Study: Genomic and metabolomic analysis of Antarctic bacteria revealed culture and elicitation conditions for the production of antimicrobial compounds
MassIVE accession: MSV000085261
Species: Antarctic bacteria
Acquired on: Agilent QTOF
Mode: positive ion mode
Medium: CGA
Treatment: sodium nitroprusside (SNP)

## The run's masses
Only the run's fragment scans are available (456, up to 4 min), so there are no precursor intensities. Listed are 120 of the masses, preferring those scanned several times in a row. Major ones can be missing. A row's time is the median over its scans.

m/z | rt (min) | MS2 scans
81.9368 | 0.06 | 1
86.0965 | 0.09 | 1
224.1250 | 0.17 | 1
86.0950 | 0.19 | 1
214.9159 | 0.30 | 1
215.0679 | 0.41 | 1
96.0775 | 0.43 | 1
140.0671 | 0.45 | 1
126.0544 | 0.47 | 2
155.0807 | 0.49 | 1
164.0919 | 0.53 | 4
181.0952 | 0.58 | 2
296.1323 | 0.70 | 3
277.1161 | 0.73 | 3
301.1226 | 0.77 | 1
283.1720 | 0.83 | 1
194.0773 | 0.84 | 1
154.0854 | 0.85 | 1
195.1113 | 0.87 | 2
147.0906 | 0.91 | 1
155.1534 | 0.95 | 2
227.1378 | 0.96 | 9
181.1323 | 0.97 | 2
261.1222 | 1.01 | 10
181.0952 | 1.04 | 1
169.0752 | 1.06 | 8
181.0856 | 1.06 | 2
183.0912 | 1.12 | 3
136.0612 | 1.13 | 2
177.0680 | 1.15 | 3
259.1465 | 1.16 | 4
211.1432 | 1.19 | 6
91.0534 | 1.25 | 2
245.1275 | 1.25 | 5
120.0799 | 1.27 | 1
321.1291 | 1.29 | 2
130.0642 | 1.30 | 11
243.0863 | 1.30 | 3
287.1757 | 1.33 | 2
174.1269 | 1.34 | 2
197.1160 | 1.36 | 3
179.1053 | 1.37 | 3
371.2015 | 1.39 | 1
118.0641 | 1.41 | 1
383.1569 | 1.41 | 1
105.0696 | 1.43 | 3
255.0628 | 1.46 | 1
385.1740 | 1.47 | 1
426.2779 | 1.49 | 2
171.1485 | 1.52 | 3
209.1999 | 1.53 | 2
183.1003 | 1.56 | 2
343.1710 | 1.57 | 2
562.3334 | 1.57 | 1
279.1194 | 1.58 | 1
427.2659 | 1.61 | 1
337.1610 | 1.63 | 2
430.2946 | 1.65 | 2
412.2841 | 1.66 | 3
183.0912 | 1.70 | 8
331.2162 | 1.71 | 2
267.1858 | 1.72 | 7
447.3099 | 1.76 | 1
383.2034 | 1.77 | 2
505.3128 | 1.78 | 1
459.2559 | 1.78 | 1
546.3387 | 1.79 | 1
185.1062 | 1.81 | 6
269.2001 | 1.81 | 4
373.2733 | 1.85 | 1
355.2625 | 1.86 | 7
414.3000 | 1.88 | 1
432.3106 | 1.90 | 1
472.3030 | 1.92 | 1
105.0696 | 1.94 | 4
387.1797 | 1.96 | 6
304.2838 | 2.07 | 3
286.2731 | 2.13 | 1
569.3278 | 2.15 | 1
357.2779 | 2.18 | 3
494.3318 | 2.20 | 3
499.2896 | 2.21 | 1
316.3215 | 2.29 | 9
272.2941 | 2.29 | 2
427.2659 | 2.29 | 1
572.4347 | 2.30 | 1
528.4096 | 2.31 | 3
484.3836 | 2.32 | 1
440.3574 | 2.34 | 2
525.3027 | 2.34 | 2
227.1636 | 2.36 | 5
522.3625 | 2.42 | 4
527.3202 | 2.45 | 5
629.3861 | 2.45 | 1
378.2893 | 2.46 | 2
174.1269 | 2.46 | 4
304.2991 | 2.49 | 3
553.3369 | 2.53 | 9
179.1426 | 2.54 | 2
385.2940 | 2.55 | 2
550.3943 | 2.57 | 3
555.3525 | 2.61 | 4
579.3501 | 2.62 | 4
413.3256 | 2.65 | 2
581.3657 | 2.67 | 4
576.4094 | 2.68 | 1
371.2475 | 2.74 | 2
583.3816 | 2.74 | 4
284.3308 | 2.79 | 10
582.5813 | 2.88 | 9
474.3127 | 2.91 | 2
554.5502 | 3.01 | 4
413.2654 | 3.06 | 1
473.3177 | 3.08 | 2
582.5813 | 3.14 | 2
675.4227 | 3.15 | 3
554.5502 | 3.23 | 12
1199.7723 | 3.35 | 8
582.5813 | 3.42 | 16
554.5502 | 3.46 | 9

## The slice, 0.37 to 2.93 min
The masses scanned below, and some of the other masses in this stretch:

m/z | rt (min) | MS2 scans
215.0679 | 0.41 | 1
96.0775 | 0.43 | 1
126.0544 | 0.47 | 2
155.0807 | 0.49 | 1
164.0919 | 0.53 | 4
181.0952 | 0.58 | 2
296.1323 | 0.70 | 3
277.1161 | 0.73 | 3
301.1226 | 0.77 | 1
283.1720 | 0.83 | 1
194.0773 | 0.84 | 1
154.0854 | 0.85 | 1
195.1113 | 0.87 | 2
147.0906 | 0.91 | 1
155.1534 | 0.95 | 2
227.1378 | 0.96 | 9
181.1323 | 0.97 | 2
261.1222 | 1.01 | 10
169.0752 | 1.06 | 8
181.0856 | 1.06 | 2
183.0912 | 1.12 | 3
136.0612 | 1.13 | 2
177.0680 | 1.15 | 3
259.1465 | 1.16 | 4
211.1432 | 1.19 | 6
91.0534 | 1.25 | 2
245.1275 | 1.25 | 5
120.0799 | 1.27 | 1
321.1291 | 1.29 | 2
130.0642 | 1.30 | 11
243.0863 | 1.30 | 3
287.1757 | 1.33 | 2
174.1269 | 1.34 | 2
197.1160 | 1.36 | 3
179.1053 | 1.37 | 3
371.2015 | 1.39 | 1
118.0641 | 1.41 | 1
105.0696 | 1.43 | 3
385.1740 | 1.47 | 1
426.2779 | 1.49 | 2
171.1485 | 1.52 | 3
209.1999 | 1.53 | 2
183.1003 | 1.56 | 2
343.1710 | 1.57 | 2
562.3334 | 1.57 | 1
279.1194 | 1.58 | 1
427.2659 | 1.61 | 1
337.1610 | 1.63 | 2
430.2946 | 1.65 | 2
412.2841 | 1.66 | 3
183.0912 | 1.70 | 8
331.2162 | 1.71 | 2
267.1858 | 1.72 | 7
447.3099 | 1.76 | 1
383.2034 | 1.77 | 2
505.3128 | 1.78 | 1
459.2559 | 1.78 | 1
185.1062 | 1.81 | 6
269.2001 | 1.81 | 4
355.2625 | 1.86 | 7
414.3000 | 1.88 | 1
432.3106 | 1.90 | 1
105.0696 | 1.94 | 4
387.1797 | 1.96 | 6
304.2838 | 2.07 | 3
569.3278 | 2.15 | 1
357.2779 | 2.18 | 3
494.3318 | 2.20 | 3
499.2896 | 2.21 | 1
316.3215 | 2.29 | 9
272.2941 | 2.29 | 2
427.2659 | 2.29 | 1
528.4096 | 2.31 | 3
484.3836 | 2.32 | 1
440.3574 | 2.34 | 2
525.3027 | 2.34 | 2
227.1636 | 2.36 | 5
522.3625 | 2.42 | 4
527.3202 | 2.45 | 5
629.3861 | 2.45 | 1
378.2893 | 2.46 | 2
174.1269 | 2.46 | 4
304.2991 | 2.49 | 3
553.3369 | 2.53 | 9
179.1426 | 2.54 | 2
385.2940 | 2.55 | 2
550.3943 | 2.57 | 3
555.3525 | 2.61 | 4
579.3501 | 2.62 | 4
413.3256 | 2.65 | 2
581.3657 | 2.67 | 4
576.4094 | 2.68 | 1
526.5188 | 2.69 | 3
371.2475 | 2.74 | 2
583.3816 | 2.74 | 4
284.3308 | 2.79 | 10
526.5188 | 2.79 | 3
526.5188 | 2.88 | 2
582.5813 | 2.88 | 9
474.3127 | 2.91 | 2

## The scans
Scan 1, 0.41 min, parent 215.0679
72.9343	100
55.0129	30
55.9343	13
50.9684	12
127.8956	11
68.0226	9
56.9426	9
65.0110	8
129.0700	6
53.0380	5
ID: Small ions: 129.0700 C10H9+, 68.0226 C2H2N3+.

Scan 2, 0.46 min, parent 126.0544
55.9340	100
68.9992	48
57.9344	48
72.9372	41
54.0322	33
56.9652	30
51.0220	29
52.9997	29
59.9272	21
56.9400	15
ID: Best ion formula, uncertain: C6H8NO2+. Much of the strong signal is not assigned to this ion.

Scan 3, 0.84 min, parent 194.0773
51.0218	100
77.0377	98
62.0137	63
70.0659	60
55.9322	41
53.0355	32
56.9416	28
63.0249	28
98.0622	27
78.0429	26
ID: Tentative formulas, best first: C8H11F3NO+, score 0.98. The first would be C8H10F3NO as [M+H]+. If C8H11F3NO+: peaks explained: 77.0377 C6H5+, 70.0659 C4H8N+, 63.0249 C2H4FO+, 51.0218 C4H3+.

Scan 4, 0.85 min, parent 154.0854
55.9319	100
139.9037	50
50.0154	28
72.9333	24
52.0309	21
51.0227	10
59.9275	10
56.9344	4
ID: Best ion formula, uncertain: C8H12NO2+. Much of the strong signal is not assigned to this ion.

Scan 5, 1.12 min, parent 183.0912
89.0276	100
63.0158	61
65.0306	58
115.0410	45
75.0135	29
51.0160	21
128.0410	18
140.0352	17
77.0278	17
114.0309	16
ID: Best ion formula, uncertain: C12H11N2+. A better scan would help confirm this. Much of the strong signal is not assigned to this ion.

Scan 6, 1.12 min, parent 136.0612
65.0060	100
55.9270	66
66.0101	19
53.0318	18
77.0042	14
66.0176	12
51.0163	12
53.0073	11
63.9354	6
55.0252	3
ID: Best ion formula, uncertain: C5H6N5+. Much of the strong signal is not assigned to this ion.

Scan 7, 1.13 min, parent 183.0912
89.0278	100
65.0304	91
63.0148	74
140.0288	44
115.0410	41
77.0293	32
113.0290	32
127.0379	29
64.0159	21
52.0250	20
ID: Best ion formula, uncertain: C12H11N2+. A better scan would help confirm this. Much of the strong signal is not assigned to this ion.

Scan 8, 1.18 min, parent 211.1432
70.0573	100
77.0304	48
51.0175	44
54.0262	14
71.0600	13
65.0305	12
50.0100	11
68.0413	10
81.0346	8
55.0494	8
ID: Best ion formula, uncertain: C11H19N2O2+. A better scan would help confirm this. Much of the strong signal is not assigned to this ion.

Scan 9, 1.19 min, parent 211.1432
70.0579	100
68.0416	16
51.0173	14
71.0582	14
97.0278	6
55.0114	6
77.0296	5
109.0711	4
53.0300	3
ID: Composition C11H19N2O2+; not identified further. A better scan would help confirm this. Much of the strong signal is not assigned to this ion.

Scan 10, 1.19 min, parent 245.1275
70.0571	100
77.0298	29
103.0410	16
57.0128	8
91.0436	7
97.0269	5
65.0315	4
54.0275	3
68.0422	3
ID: Best ion formula, uncertain: C14H17N2O2+. A better scan would help confirm this. Much of the strong signal is not assigned to this ion.

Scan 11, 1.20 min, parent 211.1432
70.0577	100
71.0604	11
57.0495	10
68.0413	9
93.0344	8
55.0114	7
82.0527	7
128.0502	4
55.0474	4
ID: Composition C11H19N2O2+; not identified further. A better scan would help confirm this. Much of the strong signal is not assigned to this ion.

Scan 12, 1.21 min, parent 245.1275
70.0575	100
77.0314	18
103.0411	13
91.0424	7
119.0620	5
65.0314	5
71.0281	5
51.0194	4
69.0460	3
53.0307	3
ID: Best ion formula, uncertain: C14H17N2O2+. A better scan would help confirm this. Much of the strong signal is not assigned to this ion.

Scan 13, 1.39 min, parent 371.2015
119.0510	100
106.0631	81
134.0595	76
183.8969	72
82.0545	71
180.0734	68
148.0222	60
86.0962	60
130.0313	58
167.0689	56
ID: Small ions: 86.0962 C5H12N+. Commonly read as 86.0962 (leucine or isoleucine immonium), though other structures fit.

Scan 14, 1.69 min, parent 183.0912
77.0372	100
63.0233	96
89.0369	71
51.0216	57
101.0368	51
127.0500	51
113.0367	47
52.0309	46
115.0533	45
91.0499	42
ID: Ion C12H11N2+, likely [M+H]+ of C12H10N2; structure open.
Assigned peaks: 115.0533: C9H7+ (loss of C3H4N2); 113.0367: C9H5+ (loss of C3H6N2); 101.0368: C8H5+ (loss of C4H6N2); 89.0369: C7H5+ (loss of C5H6N2); 77.0372: C6H5+ (loss of C6H6N2); 63.0233: C5H3+ (loss of C7H8N2); 51.0216: C4H3+ (loss of C8H8N2)
Possible structures for C12H10N2 [M+H]+ (probability): 7% 5,10-dihydrophenazine, c1ccc2c(c1)Nc1ccccc1N2; 5% 9H-carbazol-3-amine, Nc1ccc2[nH]c3ccccc3c2c1; 88% not listed

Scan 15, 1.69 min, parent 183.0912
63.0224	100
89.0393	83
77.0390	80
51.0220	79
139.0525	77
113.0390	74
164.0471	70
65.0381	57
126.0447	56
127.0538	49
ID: Ion C12H11N2+, likely [M+H]+ of C12H10N2; structure open.
Assigned peaks: 139.0525: C11H7+ (loss of CH4N2); 127.0538: C10H7+ (loss of C2H4N2); 113.0390: C9H5+ (loss of C3H6N2); 89.0393: C7H5+ (loss of C5H6N2); 77.0390: C6H5+ (loss of C6H6N2); 65.0381: C5H5+ (loss of C7H6N2); 63.0224: C5H3+ (loss of C7H8N2); 51.0220: C4H3+ (loss of C8H8N2)
Possible structures for C12H10N2 [M+H]+ (probability): 7% 5,10-dihydrophenazine, c1ccc2c(c1)Nc1ccccc1N2; 5% 9H-carbazol-3-amine, Nc1ccc2[nH]c3ccccc3c2c1; 88% not listed

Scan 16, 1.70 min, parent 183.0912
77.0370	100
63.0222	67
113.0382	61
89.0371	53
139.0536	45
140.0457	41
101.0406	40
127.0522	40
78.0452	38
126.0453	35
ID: Ion C12H11N2+, likely [M+H]+ of C12H10N2; structure open.
Assigned peaks: 139.0536: C11H7+ (loss of CH4N2); 127.0522: C10H7+ (loss of C2H4N2); 113.0382: C9H5+ (loss of C3H6N2); 89.0371: C7H5+ (loss of C5H6N2); 77.0370: C6H5+ (loss of C6H6N2); 63.0222: C5H3+ (loss of C7H8N2)
Possible structures for C12H10N2 [M+H]+ (probability): 7% 5,10-dihydrophenazine, c1ccc2c(c1)Nc1ccccc1N2; 5% 9H-carbazol-3-amine, Nc1ccc2[nH]c3ccccc3c2c1; 88% not listed

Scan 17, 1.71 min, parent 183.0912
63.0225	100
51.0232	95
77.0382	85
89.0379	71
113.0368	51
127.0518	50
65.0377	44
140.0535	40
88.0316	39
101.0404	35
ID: Ion C12H11N2+, likely [M+H]+ of C12H10N2; structure open.
Assigned peaks: 113.0368: C9H5+ (loss of C3H6N2); 89.0379: C7H5+ (loss of C5H6N2); 77.0382: C6H5+ (loss of C6H6N2); 65.0377: C5H5+ (loss of C7H6N2); 63.0225: C5H3+ (loss of C7H8N2); 51.0232: C4H3+ (loss of C8H8N2)
Possible structures for C12H10N2 [M+H]+ (probability): 20% 5,10-dihydrophenazine, c1ccc2c(c1)Nc1ccccc1N2; 5% 9H-carbazol-3-amine, Nc1ccc2[nH]c3ccccc3c2c1; 75% not listed

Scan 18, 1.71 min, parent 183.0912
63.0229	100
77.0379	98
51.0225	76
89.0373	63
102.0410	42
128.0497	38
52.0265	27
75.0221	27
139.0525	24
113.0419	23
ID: Ion C12H11N2+, likely [M+H]+ of C12H10N2; structure open.
Assigned peaks: 139.0525: C11H7+ (loss of CH4N2); 128.0497: C9H6N+ (loss of C3H5N); 89.0373: C7H5+ (loss of C5H6N2); 77.0379: C6H5+ (loss of C6H6N2); 63.0229: C5H3+ (loss of C7H8N2); 51.0225: C4H3+ (loss of C8H8N2)
Possible structures for C12H10N2 [M+H]+ (probability): 7% 5,10-dihydrophenazine, c1ccc2c(c1)Nc1ccccc1N2; 5% 9H-carbazol-3-amine, Nc1ccc2[nH]c3ccccc3c2c1; 88% not listed

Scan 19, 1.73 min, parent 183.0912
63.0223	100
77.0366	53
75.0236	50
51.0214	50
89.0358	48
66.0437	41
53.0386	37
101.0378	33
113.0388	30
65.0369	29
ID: Ion C12H11N2+, likely [M+H]+ of C12H10N2; structure open.
Assigned peaks: 113.0388: C9H5+ (loss of C3H6N2); 101.0378: C8H5+ (loss of C4H6N2); 65.0369: C5H5+ (loss of C7H6N2); 63.0223: C5H3+ (loss of C7H8N2); 53.0386: C4H5+ (loss of C8H6N2); 51.0214: C4H3+ (loss of C8H8N2)
Possible structures for C12H10N2 [M+H]+ (probability): 7% 5,10-dihydrophenazine, c1ccc2c(c1)Nc1ccccc1N2; 5% 9H-carbazol-3-amine, Nc1ccc2[nH]c3ccccc3c2c1; 88% not listed

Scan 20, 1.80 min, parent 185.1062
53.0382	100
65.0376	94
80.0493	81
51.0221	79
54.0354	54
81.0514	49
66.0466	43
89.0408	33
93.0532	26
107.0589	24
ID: Ion C12H13N2+, likely [M+H]+ of C12H12N2; structure open.
Assigned peaks: 107.0589: C6H7N2+ (loss of C6H6); 80.0493: C5H6N+ (loss of C7H7N); 65.0376: C5H5+ (loss of C7H8N2); 53.0382: C4H5+ (loss of C8H8N2); 51.0221: C4H3+ (loss of C8H10N2)

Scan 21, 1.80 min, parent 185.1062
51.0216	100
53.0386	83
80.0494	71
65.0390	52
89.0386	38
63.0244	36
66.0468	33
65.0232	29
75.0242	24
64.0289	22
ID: Ion C12H13N2+, likely [M+H]+ of C12H12N2; structure open.
Assigned peaks: 89.0386: C7H5+ (loss of C5H8N2); 80.0494: C5H6N+ (loss of C7H7N); 65.0390: C5H5+ (loss of C7H8N2); 53.0386: C4H5+ (loss of C8H8N2); 51.0216: C4H3+ (loss of C8H10N2)

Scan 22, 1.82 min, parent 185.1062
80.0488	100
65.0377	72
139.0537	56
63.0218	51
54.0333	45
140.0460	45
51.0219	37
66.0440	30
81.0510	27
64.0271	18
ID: Ion C12H13N2+, likely [M+H]+ of C12H12N2; structure open.
Assigned peaks: 139.0537: C11H7+ (loss of CH6N2); 80.0488: C5H6N+ (loss of C7H7N); 65.0377: C5H5+ (loss of C7H8N2); 63.0218: C5H3+ (loss of C7H10N2); 54.0333: C3H4N+ (loss of C9H9N); 51.0219: C4H3+ (loss of C8H10N2)
Possible structures for C12H12N2 [M+H]+ (probability): 22% N-Phenyl-1,4-benzenediamine, Nc1ccc(Nc2ccccc2)cc1; 4% 2-N-phenylbenzene-1,2-diamine, Nc1ccccc1Nc1ccccc1; 74% not listed

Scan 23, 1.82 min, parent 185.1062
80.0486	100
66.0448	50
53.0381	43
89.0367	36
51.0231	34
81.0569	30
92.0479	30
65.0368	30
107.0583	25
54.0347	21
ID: Ion C12H13N2+, likely [M+H]+ of C12H12N2; structure open.
Assigned peaks: 92.0479: C6H6N+ (loss of C6H7N); 89.0367: C7H5+ (loss of C5H8N2); 80.0486: C5H6N+ (loss of C7H7N); 65.0368: C5H5+ (loss of C7H8N2); 54.0347: C3H4N+ (loss of C9H9N); 53.0381: C4H5+ (loss of C8H8N2); 51.0231: C4H3+ (loss of C8H10N2)

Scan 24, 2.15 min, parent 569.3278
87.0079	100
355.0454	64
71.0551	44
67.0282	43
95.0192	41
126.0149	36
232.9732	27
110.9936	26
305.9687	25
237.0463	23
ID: Small ions: 87.0079 C3H3O3+, 67.0282 C3H3N2+.

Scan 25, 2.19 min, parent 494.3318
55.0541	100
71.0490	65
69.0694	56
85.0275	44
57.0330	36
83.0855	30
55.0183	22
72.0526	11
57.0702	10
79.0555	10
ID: Ion C24H48NO9+, likely [M+NH4]+ of C24H44O9; structure open.
Assigned peaks: 85.0275: C4H5O2+; 83.0855: C6H11+; 79.0555: C6H7+; 71.0490: C4H7O+; 69.0694: C5H9+; 57.0702: C4H9+; 57.0330: C3H5O+; 55.0541: C4H7+; 55.0183: C3H3O+

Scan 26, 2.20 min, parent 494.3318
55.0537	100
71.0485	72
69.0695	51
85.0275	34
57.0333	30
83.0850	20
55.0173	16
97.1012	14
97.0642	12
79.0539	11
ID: Ion C24H48NO9+, likely [M+NH4]+ of C24H44O9; structure open.
Assigned peaks: 97.1012: C7H13+; 97.0642: C6H9O+; 85.0275: C4H5O2+; 83.0850: C6H11+; 79.0539: C6H7+; 71.0485: C4H7O+; 69.0695: C5H9+; 57.0333: C3H5O+; 55.0537: C4H7+; 55.0173: C3H3O+

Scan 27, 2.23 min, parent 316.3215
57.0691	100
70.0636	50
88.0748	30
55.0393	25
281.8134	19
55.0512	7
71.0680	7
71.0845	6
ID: Composition C19H42NO2+; not identified further. Class: Fatty Acyls.
Assigned peaks: 71.0845: C5H11+; 57.0691: C4H9+

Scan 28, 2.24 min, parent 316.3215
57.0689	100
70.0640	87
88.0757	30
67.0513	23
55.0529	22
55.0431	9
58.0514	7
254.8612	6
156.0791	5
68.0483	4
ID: Composition C19H42NO2+; not identified further. Class: Fatty Acyls.
Assigned peaks: 57.0689: C4H9+; 55.0529: C4H7+

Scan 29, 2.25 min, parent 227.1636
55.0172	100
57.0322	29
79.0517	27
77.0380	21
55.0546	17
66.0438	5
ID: Ion C13H23O3+, likely [M+H]+ of C13H22O3; structure open.
Assigned peaks: 77.0380: C6H5+; 57.0322: C3H5O+ (loss of C10H18O2); 55.0546: C4H7+ (loss of C9H16O3); 55.0172: C3H3O+ (loss of C10H20O2)
Possible structures for C13H22O3 [M+H]+ (probability): 12% 8-ethenoxyoctyl prop-2-enoate, C=COCCCCCCCCOC(=O)C=C; 88% not listed

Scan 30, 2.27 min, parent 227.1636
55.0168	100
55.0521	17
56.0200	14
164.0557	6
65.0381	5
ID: Ion C13H23O3+, likely [M+H]+ of C13H22O3; structure open.
Assigned peaks: 65.0381: C5H5+ (loss of C8H18O3); 55.0168: C3H3O+ (loss of C10H20O2)
Possible structures for C13H22O3 [M+H]+ (probability): 12% 8-ethenoxyoctyl prop-2-enoate, C=COCCCCCCCCOC(=O)C=C; 88% not listed

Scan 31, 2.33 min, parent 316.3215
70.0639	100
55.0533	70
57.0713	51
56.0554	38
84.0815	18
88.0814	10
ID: Composition C19H42NO2+; not identified further.
Assigned peaks: 84.0815: C5H10N+; 70.0639: C4H8N+; 57.0713: C4H9+; 55.0533: C4H7+

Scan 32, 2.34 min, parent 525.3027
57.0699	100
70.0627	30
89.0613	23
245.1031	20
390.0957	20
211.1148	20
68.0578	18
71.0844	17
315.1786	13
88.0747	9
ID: Small ions: 88.0747 C4H10NO+, 71.0844 C5H11+, 57.0699 C4H9+.

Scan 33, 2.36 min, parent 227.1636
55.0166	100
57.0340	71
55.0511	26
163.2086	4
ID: Ion C13H23O3+, likely [M+H]+ of C13H22O3; structure open.
Assigned peaks: 57.0340: C3H5O+ (loss of C10H18O2); 55.0166: C3H3O+ (loss of C10H20O2)
Possible structures for C13H22O3 [M+H]+ (probability): 12% 8-ethenoxyoctyl prop-2-enoate, C=COCCCCCCCCOC(=O)C=C; 88% not listed

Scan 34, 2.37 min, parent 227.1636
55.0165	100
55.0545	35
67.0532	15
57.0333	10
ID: Ion C13H23O3+, likely [M+H]+ of C13H22O3; structure open.
Assigned peaks: 67.0532: C5H7+ (loss of C8H16O3); 57.0333: C3H5O+ (loss of C10H18O2); 55.0545: C4H7+ (loss of C9H16O3); 55.0165: C3H3O+ (loss of C10H20O2)
Possible structures for C13H22O3 [M+H]+ (probability): 12% 8-ethenoxyoctyl prop-2-enoate, C=COCCCCCCCCOC(=O)C=C; 88% not listed

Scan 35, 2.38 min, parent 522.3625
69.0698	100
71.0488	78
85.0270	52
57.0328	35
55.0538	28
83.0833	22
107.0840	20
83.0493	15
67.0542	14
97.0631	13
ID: Ion C26H52NO9+, likely [M+NH4]+ of C26H48O9; structure open. Class: Fatty Acyls.
Assigned peaks: 107.0840: C8H11+; 97.0631: C6H9O+; 85.0270: C4H5O2+; 83.0493: C5H7O+; 71.0488: C4H7O+; 69.0698: C5H9+; 67.0542: C5H7+; 57.0328: C3H5O+; 55.0538: C4H7+

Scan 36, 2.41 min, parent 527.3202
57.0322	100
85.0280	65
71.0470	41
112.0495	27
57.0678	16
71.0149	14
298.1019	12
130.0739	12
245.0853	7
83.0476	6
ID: Appears at about the same time as scan 35, and the two masses fit one molecule, C26H48O9, as [M+NH4]+ there and [M+Na]+ here. The ion is then C26H48NaO9+.
Assigned peaks: 245.0853: C7H17O9+; 85.0280: C4H5O2+; 57.0322: C3H5O+

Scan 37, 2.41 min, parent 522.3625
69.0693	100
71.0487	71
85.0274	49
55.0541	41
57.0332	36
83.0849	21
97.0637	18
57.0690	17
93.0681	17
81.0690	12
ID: Ion C26H52NO9+, likely [M+NH4]+ of C26H48O9; structure open.
Assigned peaks: 97.0637: C6H9O+; 93.0681: C7H9+; 85.0274: C4H5O2+; 83.0849: C6H11+; 81.0690: C6H9+; 71.0487: C4H7O+; 69.0693: C5H9+; 57.0690: C4H9+; 57.0332: C3H5O+; 55.0541: C4H7+

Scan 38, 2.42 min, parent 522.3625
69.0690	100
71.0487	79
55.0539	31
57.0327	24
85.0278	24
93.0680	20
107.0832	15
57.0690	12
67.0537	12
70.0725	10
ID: Ion C26H52NO9+, likely [M+NH4]+ of C26H48O9; structure open.
Assigned peaks: 93.0680: C7H9+; 85.0278: C4H5O2+; 71.0487: C4H7O+; 69.0690: C5H9+; 67.0537: C5H7+; 57.0690: C4H9+; 57.0327: C3H5O+; 55.0539: C4H7+

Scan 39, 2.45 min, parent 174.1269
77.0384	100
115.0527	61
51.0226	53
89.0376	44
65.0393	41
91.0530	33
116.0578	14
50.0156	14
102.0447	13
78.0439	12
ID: Composition C12H16N+; not identified further.
Assigned peaks: 115.0527: C9H7+ (loss of C3H9N); 91.0530: C7H7+ (loss of C5H9N); 89.0376: C7H5+ (loss of C5H11N); 77.0384: C6H5+ (loss of C6H11N); 65.0393: C5H5+ (loss of C7H11N); 51.0226: C4H3+ (loss of C8H13N)

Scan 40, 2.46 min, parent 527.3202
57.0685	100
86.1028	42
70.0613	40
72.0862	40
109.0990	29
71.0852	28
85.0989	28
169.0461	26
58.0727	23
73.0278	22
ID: Elutes with scan 35, and together they fit one molecule, C26H48O9, as [M+NH4]+ there and [M+Na]+ here. The ion is then C26H48NaO9+.
Assigned peaks: 169.0461: C6H10NaO4+; 73.0278: C3H5O2+; 71.0852: C5H11+; 57.0685: C4H9+

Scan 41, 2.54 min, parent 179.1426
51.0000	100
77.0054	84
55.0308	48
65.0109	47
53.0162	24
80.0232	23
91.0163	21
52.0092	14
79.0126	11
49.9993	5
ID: Composition C12H19O+; not identified further. A better scan would help confirm this. Much of the strong signal is not assigned to this ion.

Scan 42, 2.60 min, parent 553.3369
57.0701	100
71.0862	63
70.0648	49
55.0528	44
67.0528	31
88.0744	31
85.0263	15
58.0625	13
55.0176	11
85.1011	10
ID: Small ions: 88.0744 C4H10NO+, 85.1011 C6H13+, 71.0862 C5H11+, 70.0648 C4H8N+, 57.0701 C4H9+, 55.0528 C4H7+, 55.0176 C3H3O+. Commonly read as 70.0648 (proline immonium), though other structures fit.

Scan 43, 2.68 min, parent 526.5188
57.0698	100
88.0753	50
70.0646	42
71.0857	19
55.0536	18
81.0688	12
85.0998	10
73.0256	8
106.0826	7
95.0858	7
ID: Composition C33H68NO3+; not identified further.
Assigned peaks: 95.0858: C7H11+; 85.0998: C6H13+; 81.0688: C6H9+; 71.0857: C5H11+; 57.0698: C4H9+; 55.0536: C4H7+

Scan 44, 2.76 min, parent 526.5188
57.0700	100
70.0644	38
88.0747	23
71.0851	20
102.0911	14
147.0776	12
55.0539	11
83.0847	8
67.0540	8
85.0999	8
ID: Composition C33H68NO3+; not identified further.
Assigned peaks: 85.0999: C6H13+; 83.0847: C6H11+; 71.0851: C5H11+; 67.0540: C5H7+; 57.0700: C4H9+; 55.0539: C4H7+

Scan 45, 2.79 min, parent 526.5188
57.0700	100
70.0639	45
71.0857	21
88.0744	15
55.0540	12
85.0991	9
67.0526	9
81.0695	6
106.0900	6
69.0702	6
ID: Composition C33H68NO3+; not identified further.
Assigned peaks: 81.0695: C6H9+; 71.0857: C5H11+; 69.0702: C5H9+; 67.0526: C5H7+; 57.0700: C4H9+; 55.0540: C4H7+

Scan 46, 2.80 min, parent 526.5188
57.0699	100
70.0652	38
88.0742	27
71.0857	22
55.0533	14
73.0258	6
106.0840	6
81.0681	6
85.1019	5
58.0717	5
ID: Composition C33H68NO3+; not identified further.
Assigned peaks: 85.1019: C6H13+; 81.0681: C6H9+; 71.0857: C5H11+; 57.0699: C4H9+; 55.0533: C4H7+

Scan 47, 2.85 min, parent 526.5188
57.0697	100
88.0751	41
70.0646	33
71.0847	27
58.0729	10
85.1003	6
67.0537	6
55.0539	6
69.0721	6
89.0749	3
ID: Composition C33H68NO3+; not identified further.
Assigned peaks: 85.1003: C6H13+; 71.0847: C5H11+; 67.0537: C5H7+; 57.0697: C4H9+; 55.0539: C4H7+

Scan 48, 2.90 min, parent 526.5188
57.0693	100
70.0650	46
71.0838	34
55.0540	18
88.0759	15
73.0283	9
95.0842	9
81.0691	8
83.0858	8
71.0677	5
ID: Composition C33H68NO3+; not identified further.
Assigned peaks: 95.0842: C7H11+; 83.0858: C6H11+; 81.0691: C6H9+; 73.0283: C3H5O2+; 71.0838: C5H11+; 57.0693: C4H9+; 55.0540: C4H7+

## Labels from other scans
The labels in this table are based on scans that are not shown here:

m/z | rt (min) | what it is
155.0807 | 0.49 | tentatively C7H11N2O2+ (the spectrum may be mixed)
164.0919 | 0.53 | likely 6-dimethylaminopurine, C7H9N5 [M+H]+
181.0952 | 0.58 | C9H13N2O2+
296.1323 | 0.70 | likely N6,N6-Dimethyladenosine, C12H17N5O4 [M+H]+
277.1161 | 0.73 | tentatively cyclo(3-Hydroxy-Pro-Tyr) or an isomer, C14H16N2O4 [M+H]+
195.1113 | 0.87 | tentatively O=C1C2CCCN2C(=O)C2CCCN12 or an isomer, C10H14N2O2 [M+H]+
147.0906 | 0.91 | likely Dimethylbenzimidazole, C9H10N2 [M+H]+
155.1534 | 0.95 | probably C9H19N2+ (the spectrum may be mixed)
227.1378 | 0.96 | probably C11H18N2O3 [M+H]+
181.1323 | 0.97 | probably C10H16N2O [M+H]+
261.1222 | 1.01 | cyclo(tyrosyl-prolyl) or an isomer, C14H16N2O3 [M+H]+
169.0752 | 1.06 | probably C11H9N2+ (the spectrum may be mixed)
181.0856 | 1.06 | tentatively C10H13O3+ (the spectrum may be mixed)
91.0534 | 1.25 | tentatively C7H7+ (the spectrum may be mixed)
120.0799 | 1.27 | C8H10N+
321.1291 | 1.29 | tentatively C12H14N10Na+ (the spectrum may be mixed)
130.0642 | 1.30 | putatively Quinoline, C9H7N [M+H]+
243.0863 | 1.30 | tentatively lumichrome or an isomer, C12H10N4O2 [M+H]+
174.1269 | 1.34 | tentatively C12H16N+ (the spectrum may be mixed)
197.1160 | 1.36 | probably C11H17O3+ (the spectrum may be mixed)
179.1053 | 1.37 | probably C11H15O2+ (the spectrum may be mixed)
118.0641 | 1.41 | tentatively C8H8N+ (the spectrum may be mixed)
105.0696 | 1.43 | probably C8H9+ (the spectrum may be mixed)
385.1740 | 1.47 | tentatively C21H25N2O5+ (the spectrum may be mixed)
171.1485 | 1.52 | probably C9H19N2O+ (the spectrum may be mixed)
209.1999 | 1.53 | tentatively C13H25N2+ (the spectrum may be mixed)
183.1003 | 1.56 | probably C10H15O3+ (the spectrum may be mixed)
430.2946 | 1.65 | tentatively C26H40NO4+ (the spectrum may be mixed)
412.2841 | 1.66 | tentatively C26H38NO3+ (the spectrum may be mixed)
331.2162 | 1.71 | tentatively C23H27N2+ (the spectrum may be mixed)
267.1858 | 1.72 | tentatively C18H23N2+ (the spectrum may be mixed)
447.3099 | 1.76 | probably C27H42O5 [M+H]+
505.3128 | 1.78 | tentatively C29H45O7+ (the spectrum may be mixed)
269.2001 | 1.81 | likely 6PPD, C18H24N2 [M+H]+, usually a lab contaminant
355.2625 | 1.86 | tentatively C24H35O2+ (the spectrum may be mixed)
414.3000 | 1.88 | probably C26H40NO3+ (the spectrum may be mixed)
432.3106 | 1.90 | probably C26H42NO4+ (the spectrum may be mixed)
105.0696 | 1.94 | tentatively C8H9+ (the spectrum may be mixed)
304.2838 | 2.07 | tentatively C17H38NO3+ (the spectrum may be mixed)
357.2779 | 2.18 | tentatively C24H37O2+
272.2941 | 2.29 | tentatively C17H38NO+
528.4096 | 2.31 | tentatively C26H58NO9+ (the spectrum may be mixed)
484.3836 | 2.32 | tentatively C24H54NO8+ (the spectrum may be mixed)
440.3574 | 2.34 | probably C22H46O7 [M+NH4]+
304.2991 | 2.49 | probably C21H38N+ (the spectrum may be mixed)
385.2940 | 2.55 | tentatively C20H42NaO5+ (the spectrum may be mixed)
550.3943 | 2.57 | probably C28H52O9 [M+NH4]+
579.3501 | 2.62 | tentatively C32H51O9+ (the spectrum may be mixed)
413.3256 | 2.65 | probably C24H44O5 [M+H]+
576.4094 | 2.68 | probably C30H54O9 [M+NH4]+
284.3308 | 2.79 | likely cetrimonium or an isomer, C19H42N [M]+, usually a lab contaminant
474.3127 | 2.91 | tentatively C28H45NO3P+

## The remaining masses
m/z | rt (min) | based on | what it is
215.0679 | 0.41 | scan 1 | unassigned
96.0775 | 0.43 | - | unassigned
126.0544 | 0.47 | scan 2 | tentatively C6H8NO2+ (the spectrum may be mixed)
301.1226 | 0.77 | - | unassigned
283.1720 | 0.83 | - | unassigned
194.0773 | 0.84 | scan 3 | unassigned
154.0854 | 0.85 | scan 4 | tentatively C8H12NO2+ (the spectrum may be mixed)
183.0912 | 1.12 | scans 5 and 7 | tentatively C12H11N2+ (the spectrum may be mixed)
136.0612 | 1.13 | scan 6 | tentatively C5H6N5+ (the spectrum may be mixed)
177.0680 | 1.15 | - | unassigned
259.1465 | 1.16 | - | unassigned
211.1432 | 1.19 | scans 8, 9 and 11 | tentatively C11H19N2O2+ (the spectrum may be mixed)
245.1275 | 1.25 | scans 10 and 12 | tentatively C14H17N2O2+ (the spectrum may be mixed)
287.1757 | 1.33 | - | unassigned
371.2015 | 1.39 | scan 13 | unassigned
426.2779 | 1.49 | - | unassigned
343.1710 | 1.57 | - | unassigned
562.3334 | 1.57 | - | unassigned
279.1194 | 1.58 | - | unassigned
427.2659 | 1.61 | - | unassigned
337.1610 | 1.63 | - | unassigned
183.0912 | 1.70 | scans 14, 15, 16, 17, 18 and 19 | probably C12H10N2 [M+H]+
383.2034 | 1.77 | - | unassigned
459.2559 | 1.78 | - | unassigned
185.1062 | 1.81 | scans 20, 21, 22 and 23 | probably C12H12N2 [M+H]+
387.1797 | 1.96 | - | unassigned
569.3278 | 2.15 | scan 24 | unassigned
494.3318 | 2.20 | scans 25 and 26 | probably C24H44O9 [M+NH4]+
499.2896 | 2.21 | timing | probably [M+Na]+ of the molecule that gives 494.3318 (C24H44O9)
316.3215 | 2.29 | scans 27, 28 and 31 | C19H42NO2+
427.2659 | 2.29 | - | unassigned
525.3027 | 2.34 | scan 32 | unassigned
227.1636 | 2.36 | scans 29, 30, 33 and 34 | probably C13H22O3 [M+H]+
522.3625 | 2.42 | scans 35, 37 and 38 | probably C26H48O9 [M+NH4]+
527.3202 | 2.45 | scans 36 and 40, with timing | probably [M+Na]+ of the molecule that gives 522.3625 (C26H48O9)
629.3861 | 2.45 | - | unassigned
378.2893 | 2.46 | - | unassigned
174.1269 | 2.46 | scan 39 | C12H16N+
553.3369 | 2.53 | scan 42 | unassigned
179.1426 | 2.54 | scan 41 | probably C12H19O+ (the spectrum may be mixed)
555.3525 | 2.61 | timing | probably [M+Na]+ of the molecule that gives 550.3943 (C28H52O9)
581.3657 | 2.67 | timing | probably [M+Na]+ of the molecule that gives 576.4094 (C30H54O9)
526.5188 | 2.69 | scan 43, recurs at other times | C33H68NO3+ (perhaps background, or a peak's tail)
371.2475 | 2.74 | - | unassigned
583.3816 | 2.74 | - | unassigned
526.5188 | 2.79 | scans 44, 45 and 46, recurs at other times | C33H68NO3+ (perhaps background, or a peak's tail)
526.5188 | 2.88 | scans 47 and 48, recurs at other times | C33H68NO3+ (perhaps background, or a peak's tail)
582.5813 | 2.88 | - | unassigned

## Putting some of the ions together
- At 2.20 min, 2 masses probably come from one molecule, C24H44O9: 494.3318 [M+NH4]+ and 499.2896 [M+Na]+.
- At 2.42 min, 2 masses probably come from one molecule, C26H48O9: 522.3625 [M+NH4]+ and 527.3202 [M+Na]+.
- At 2.57 min, 2 masses probably come from one molecule, C28H52O9: 550.3943 [M+NH4]+ and 555.3525 [M+Na]+.
- At 2.68 min, 2 masses probably come from one molecule, C30H54O9: 576.4094 [M+NH4]+ and 581.3657 [M+Na]+.